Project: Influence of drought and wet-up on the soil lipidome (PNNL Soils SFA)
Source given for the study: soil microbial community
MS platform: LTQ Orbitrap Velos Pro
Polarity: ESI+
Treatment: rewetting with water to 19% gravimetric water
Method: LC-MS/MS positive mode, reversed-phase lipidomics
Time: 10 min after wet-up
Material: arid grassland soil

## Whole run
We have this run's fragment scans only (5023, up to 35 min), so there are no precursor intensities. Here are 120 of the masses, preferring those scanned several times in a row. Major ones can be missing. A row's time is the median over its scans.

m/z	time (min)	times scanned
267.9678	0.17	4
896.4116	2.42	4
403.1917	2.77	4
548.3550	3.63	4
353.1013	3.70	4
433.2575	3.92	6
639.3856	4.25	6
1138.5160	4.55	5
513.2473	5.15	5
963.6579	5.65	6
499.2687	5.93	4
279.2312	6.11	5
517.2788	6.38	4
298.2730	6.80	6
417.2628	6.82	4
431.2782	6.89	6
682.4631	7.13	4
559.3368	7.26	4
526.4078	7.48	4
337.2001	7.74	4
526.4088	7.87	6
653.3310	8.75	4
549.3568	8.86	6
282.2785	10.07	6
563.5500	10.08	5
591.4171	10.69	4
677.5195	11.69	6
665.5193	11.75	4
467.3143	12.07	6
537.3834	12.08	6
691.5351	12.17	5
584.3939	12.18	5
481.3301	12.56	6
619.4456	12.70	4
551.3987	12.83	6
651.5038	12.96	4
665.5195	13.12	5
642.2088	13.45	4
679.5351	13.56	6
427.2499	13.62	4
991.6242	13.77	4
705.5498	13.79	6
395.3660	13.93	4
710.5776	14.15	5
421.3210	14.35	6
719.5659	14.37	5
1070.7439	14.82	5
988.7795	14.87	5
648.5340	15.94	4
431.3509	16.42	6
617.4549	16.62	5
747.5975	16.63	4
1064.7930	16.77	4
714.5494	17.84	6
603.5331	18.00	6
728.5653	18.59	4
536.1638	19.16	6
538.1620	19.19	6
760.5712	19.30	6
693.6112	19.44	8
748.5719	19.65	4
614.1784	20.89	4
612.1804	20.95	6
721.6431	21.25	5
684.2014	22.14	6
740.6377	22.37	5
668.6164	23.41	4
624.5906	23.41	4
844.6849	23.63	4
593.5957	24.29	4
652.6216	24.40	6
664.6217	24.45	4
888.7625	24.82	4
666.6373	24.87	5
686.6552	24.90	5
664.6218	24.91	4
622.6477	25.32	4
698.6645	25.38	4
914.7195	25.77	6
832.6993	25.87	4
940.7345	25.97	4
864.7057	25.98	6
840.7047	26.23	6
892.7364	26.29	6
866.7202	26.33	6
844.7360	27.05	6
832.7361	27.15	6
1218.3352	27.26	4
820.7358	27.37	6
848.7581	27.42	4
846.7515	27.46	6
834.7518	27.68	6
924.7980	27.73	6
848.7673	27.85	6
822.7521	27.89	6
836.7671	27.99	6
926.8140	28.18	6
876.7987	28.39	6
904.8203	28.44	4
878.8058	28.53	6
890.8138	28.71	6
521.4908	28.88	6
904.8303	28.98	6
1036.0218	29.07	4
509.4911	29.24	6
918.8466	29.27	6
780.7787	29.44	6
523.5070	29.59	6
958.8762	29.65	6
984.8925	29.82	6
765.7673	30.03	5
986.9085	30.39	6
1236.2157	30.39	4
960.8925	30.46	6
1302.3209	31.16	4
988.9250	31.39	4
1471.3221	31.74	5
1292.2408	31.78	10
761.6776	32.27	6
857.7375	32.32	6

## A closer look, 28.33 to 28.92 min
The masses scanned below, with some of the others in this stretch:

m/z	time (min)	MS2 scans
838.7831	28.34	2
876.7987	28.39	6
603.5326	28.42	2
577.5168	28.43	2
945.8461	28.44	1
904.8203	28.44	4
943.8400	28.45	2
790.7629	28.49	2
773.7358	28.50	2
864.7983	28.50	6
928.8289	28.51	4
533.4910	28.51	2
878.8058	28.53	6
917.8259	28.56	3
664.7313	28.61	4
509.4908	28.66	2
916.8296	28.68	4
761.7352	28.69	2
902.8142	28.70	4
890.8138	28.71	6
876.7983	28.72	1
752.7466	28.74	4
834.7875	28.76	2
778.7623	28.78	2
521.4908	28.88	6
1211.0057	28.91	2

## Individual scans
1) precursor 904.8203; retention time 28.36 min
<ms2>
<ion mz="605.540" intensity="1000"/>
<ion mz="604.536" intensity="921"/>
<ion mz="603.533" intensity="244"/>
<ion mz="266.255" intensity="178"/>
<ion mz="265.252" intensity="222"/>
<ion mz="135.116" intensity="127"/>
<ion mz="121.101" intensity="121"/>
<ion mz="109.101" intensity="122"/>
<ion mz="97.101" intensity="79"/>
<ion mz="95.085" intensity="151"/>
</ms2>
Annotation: Composition C57H108NO6+; not identified further. The selected precursor is its M+2 isotope peak.

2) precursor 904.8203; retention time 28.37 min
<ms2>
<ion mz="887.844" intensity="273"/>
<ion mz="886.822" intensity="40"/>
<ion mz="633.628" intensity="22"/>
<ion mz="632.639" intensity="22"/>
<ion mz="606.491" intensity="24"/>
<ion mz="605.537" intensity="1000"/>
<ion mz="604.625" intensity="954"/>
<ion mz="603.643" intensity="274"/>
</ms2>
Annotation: Tentative composition C57H108NO6+. The selected precursor is its M+2 isotope peak. Confidence 0.89.

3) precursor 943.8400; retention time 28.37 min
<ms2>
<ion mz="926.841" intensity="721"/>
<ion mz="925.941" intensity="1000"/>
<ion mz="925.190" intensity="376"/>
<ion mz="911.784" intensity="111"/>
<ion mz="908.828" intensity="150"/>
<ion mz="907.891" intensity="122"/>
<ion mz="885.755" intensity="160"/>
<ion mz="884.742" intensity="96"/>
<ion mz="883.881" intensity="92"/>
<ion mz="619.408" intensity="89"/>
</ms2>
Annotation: Tentative composition C59H111N2O6+. Another ion of the same compound would help confirm this.

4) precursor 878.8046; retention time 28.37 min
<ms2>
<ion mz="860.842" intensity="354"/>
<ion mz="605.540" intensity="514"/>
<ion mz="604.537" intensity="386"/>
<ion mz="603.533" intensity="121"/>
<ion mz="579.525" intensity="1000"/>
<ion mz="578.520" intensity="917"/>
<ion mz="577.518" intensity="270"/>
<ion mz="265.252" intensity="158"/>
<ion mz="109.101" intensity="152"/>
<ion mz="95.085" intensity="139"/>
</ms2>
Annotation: Tentative composition C55H106NO6+. The selected precursor is its M+2 isotope peak.

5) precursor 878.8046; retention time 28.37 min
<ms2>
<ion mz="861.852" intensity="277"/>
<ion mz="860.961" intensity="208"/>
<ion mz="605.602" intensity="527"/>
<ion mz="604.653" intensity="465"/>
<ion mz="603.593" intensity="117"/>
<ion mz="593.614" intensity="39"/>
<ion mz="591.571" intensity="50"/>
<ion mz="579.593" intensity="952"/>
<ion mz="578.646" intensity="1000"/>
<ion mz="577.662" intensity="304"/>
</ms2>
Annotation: Composition C55H106NO6+; not identified further. The selected precursor is its M+2 isotope peak.

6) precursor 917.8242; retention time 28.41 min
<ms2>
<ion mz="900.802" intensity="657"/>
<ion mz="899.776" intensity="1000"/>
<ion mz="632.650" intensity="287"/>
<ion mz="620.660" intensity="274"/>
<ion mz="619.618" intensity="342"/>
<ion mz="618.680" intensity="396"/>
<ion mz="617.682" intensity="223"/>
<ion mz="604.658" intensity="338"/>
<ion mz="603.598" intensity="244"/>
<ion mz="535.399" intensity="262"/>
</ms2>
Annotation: Tentative composition C57H109N2O6+. Another ion of the same compound would help confirm this.

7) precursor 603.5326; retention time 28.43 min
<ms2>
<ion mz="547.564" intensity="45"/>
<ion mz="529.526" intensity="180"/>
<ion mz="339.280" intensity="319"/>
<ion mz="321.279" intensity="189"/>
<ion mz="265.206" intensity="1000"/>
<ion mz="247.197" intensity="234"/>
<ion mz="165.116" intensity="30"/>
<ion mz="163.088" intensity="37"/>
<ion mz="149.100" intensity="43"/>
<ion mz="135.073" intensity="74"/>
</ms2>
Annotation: Composition C39H71O4+; not identified further. A better scan would help confirm this. Much of the strong signal is not assigned to this ion.

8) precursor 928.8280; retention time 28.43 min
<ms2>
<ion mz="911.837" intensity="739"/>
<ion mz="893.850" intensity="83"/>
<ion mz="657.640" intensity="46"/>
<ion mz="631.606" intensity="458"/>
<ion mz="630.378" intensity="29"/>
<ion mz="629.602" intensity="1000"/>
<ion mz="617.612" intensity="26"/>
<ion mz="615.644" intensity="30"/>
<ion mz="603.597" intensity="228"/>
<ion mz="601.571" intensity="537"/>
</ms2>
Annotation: Tentative composition C59H110NO6+. A better scan would help confirm this.

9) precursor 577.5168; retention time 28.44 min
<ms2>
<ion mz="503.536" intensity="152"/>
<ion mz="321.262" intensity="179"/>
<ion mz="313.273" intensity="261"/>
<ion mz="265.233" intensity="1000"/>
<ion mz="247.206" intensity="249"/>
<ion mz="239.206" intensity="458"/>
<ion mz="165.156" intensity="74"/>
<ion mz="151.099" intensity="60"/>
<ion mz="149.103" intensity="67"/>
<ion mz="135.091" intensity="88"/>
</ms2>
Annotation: Tentative composition C37H69O4+.

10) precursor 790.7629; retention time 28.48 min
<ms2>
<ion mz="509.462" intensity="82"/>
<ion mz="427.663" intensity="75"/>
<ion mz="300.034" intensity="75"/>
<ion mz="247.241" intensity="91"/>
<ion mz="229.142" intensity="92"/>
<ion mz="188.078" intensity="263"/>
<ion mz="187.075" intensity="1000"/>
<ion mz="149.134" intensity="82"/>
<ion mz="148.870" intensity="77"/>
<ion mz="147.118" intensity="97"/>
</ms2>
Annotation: Tentative composition C51H100NO4+. A better scan would help confirm this.

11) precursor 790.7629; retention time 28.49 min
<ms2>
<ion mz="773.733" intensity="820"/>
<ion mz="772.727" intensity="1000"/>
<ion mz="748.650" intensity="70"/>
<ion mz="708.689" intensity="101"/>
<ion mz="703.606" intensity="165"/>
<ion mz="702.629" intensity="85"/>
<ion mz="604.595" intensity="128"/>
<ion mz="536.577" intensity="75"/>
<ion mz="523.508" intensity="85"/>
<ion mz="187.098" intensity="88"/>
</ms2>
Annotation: Tentative composition C51H100NO4+. Confidence 0.53.
Peak assignments: 523.508: C34H67O3+; 536.577: C36H74NO+; 772.727: C51H96O4+•; 773.733: C51H97O4+ loss of NH3

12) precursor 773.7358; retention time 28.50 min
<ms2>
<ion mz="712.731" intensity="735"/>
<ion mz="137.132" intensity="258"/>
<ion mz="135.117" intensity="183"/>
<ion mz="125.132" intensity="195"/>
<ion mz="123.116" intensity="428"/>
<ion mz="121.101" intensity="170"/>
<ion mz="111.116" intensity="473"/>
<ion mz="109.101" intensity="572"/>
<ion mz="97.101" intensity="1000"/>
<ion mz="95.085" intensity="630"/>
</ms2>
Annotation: Tentative composition C51H97O4+. Confidence 0.68.
Peak assignments: 95.085: C7H11+; 97.101: C7H13+; 109.101: C8H13+; 111.116: C8H15+; 121.101: C9H13+; 123.116: C9H15+; 125.132: C9H17+; 135.117: C10H15+; 137.132: C10H17+

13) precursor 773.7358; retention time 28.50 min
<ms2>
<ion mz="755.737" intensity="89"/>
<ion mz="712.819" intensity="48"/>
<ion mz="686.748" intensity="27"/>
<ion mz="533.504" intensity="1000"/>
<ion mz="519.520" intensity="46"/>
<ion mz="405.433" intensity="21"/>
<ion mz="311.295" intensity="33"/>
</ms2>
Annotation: Tentative composition C51H97O4+. Another ion of the same compound would help confirm this. Much of the strong signal is not assigned to this ion.

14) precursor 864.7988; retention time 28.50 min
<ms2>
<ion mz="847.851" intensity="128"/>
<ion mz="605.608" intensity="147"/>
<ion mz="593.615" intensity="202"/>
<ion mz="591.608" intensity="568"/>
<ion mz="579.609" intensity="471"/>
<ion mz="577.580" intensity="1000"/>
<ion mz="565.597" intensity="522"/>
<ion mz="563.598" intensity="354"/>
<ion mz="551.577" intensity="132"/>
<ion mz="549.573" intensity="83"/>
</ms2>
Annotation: Tentative composition C54H106NO6+. Confidence 0.78.
Peak assignments: 551.577: C37H75O2+; 591.608: C40H79O2+

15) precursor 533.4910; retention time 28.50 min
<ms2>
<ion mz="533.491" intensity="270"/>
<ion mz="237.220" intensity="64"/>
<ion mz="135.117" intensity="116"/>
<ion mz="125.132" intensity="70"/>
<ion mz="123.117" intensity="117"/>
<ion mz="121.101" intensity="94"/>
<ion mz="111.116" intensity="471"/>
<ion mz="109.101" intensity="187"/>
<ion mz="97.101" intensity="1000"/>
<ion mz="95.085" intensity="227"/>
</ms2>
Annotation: Tentative composition C35H65O3+. Confidence 0.71.
Peak assignments: 95.085: C7H11+; 97.101: C7H13+; 109.101: C8H13+; 111.116: C8H15+; 121.101: C9H13+; 123.117: C9H15+; 125.132: C9H17+; 135.117: C10H15+; 237.220: C16H29O+; 533.491: C35H65O3+ precursor

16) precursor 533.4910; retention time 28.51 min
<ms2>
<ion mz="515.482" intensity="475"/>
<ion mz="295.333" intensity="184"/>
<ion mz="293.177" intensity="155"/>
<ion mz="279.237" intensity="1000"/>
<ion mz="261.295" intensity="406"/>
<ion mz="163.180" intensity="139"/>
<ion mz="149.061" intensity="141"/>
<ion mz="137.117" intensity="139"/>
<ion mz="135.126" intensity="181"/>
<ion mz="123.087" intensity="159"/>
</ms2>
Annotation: Tentative composition C35H65O3+. A better scan would help confirm this. Much of the strong signal is not assigned to this ion.

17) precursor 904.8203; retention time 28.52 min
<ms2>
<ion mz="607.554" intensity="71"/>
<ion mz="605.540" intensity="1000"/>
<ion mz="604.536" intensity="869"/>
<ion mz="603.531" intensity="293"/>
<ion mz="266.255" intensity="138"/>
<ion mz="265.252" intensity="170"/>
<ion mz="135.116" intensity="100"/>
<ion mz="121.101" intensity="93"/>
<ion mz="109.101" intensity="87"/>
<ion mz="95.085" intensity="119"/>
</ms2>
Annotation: Tentative composition C57H108NO6+. The selected precursor is its M+2 isotope peak.

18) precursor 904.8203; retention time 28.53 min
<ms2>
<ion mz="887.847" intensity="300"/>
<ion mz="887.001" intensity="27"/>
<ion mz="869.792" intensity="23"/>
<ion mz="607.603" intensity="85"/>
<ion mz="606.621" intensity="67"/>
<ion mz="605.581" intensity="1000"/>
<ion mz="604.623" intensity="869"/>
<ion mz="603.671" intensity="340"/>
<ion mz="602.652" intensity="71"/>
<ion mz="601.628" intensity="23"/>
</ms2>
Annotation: Composition C57H108NO6+; not identified further. The selected precursor is its M+2 isotope peak.

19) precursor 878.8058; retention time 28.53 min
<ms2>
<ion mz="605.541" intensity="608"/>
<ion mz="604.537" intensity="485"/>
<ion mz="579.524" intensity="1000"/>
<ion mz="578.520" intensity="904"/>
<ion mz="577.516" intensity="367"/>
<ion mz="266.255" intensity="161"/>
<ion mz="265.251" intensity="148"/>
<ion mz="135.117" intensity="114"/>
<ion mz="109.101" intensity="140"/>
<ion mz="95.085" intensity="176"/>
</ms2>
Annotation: Tentative composition C55H106NO6+. The selected precursor is its M+2 isotope peak.

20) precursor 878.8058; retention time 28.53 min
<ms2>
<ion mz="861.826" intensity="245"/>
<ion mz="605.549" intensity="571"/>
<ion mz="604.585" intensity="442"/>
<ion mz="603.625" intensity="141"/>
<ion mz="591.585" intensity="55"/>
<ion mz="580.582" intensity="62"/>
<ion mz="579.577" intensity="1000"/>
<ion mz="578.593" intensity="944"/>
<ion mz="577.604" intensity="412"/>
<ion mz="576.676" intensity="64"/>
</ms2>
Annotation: Tentative composition C55H106NO6+. The selected precursor is its M+2 isotope peak.

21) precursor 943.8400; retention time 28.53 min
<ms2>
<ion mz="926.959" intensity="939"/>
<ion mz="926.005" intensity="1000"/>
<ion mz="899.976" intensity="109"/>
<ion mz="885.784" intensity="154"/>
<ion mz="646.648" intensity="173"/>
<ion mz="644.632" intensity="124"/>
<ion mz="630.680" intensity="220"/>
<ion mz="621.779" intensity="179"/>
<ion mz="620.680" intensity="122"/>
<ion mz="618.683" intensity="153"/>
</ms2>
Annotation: Tentative composition C59H111N2O6+. Another ion of the same compound would help confirm this.

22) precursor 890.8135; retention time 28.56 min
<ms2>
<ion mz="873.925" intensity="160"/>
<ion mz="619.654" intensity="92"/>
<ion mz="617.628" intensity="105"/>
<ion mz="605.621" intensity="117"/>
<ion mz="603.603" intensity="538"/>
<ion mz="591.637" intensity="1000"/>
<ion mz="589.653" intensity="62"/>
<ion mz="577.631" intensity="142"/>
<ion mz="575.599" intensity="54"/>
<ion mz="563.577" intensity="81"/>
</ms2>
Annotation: Tentative composition C56H108NO6+. A better scan would help confirm this.

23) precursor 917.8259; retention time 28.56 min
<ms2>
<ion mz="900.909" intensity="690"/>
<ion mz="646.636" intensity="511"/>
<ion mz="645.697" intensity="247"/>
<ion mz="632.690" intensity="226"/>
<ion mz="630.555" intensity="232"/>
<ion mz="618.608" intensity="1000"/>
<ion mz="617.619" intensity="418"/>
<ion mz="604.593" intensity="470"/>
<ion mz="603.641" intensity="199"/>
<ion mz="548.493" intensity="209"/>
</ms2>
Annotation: Tentative composition C57H109N2O6+. Another ion of the same compound would help confirm this.

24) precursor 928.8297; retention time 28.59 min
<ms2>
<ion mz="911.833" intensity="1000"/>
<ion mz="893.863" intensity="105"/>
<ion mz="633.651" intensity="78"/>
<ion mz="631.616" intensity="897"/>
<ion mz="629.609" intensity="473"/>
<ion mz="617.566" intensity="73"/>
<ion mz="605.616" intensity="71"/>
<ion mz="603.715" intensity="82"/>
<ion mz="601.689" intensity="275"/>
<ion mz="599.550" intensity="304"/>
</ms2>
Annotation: Tentative composition C59H110NO6+.

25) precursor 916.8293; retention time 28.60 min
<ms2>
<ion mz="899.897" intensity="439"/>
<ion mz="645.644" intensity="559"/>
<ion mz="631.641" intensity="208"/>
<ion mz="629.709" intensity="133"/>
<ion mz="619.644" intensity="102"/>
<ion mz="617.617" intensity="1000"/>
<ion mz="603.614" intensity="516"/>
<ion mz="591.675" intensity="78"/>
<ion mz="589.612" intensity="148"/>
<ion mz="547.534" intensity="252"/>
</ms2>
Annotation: Tentative composition C58H110NO6+.

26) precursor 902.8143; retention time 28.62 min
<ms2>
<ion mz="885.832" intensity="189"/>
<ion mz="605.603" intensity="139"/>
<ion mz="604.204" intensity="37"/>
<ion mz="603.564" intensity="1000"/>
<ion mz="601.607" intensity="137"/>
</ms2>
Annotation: Composition C57H108NO6+; not identified further. A better scan would help confirm this.

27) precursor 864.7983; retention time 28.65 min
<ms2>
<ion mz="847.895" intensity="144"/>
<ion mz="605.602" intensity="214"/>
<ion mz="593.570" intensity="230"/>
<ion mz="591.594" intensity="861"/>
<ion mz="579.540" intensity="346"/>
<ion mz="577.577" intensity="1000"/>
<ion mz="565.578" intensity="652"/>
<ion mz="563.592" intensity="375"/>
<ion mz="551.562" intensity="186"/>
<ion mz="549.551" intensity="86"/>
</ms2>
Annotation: Tentative composition C54H106NO6+. A better scan would help confirm this. Confidence 0.75.

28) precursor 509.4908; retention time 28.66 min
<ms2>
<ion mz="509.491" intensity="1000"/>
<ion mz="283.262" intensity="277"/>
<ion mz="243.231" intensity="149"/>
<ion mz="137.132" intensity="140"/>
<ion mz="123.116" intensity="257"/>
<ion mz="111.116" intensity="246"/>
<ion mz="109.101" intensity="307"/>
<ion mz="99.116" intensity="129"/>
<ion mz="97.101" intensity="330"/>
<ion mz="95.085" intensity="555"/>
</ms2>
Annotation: Tentative composition C33H65O3+. Confidence 0.66.
Peak assignments: 95.085: C7H11+; 97.101: C7H13+; 99.116: C7H15+; 109.101: C8H13+; 111.116: C8H15+; 123.116: C9H15+; 137.132: C10H17+; 243.231: C15H31O2+; 283.262: C18H35O2+; 509.491: C33H65O3+ precursor

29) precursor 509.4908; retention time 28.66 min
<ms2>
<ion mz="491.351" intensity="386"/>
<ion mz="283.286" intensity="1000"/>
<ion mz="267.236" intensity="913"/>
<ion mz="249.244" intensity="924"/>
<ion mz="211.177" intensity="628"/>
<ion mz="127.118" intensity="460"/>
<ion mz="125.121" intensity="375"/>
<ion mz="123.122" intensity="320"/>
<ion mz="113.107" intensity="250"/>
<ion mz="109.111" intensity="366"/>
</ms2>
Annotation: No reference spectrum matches. No formula scored well. Low-mass fragments fit 113.107 C6H13N2+.

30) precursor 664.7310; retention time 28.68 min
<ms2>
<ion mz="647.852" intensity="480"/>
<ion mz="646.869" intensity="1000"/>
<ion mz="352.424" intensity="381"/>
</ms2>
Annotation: Likely inorganic or metal-containing ion. Confidence 0.80.

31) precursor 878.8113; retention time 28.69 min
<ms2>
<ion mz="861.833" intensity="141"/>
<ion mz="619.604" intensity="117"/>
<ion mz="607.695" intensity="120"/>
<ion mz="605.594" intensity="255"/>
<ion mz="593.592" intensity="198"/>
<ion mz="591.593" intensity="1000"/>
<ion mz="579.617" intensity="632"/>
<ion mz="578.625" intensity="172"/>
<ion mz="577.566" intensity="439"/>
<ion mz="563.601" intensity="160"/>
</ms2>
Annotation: Tentative composition C55H108NO6+. A better scan would help confirm this.

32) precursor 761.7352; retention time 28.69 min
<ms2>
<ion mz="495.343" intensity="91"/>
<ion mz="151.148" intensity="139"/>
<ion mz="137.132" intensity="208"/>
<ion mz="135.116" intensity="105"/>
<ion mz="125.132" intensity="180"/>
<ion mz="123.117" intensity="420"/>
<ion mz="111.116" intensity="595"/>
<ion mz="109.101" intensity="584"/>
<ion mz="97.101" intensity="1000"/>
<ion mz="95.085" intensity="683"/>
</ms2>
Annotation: Tentative composition C50H97O4+.
Peak assignments: 95.085: C7H11+; 97.101: C7H13+; 109.101: C8H13+; 111.116: C8H15+; 123.117: C9H15+; 125.132: C9H17+; 135.116: C10H15+; 137.132: C10H17+; 151.148: C11H19+

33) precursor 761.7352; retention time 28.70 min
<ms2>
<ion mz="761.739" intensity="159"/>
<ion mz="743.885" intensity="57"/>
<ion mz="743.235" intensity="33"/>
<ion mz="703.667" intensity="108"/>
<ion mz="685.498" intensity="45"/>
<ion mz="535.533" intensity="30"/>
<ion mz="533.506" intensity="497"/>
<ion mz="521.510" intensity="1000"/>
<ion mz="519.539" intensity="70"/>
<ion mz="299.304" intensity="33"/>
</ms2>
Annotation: Tentative composition C50H97O4+. A better scan would help confirm this. Much of the strong signal is not assigned to this ion.

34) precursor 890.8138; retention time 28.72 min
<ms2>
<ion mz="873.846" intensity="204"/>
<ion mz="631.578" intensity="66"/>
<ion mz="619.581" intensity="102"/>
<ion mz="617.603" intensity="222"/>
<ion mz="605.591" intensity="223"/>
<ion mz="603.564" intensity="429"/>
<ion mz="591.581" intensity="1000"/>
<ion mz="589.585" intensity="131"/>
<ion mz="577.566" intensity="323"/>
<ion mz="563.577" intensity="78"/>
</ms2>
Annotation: Tentative composition C56H108NO6+.

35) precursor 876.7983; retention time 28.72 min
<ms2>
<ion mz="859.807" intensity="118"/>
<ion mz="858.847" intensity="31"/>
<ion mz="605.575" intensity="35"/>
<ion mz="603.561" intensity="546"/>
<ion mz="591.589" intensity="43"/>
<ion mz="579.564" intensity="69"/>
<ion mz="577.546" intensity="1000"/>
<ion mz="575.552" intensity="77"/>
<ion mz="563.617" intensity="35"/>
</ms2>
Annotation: Tentative composition C55H106NO6+. A better scan would help confirm this.

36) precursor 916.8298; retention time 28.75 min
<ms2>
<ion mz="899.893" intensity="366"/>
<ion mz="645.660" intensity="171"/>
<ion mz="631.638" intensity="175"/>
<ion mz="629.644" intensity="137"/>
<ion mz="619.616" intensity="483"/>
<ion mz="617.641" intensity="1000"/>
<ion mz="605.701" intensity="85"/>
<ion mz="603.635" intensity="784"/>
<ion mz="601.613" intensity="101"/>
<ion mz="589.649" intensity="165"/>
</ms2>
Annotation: Tentative composition C58H110NO6+.

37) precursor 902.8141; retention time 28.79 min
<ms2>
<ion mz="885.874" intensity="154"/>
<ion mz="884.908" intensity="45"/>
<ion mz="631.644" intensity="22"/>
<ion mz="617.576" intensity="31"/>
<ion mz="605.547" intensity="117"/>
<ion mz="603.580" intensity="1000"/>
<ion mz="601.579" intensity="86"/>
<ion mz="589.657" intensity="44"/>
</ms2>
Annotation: Tentative composition C57H108NO6+.

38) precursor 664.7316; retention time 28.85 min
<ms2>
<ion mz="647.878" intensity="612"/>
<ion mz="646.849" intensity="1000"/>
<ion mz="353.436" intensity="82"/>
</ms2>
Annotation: Likely inorganic or metal-containing ion. A better scan would help confirm this. Confidence 0.78.

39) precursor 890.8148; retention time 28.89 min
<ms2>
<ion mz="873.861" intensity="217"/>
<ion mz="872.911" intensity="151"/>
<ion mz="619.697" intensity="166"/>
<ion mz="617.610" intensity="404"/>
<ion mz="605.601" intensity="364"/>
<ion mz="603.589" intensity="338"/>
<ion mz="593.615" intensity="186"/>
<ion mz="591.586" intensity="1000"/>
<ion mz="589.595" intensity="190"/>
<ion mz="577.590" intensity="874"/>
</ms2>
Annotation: Tentative composition C56H108NO6+.

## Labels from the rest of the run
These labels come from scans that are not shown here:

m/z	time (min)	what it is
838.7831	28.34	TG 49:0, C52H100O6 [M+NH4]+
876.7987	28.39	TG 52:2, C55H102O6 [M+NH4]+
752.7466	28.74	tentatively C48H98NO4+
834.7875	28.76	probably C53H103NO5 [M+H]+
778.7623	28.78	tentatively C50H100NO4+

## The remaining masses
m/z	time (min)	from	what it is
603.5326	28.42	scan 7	probably C39H71O4+ (the spectrum may be mixed)
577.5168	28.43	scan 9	tentatively C37H69O4+
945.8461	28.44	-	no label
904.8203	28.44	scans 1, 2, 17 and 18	perhaps an isotope peak of C57H108NO6+
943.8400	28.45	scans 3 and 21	tentatively C59H111N2O6+
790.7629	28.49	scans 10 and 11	tentatively C51H100NO4+
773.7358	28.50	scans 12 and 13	tentatively C51H97O4+
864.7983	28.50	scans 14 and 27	tentatively C54H106NO6+
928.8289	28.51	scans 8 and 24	tentatively C59H110NO6+
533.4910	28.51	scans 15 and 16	tentatively C35H65O3+
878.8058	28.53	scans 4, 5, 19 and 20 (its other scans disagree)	perhaps an isotope peak of C55H106NO6+
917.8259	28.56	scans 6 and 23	tentatively C57H109N2O6+
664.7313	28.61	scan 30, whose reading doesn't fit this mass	no label
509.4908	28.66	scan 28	tentatively C33H65O3+
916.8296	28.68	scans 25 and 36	tentatively C58H110NO6+
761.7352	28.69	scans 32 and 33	tentatively C50H97O4+
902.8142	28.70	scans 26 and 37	probably C57H108NO6+
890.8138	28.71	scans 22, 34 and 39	tentatively C56H108NO6+
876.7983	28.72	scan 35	tentatively C55H106NO6+
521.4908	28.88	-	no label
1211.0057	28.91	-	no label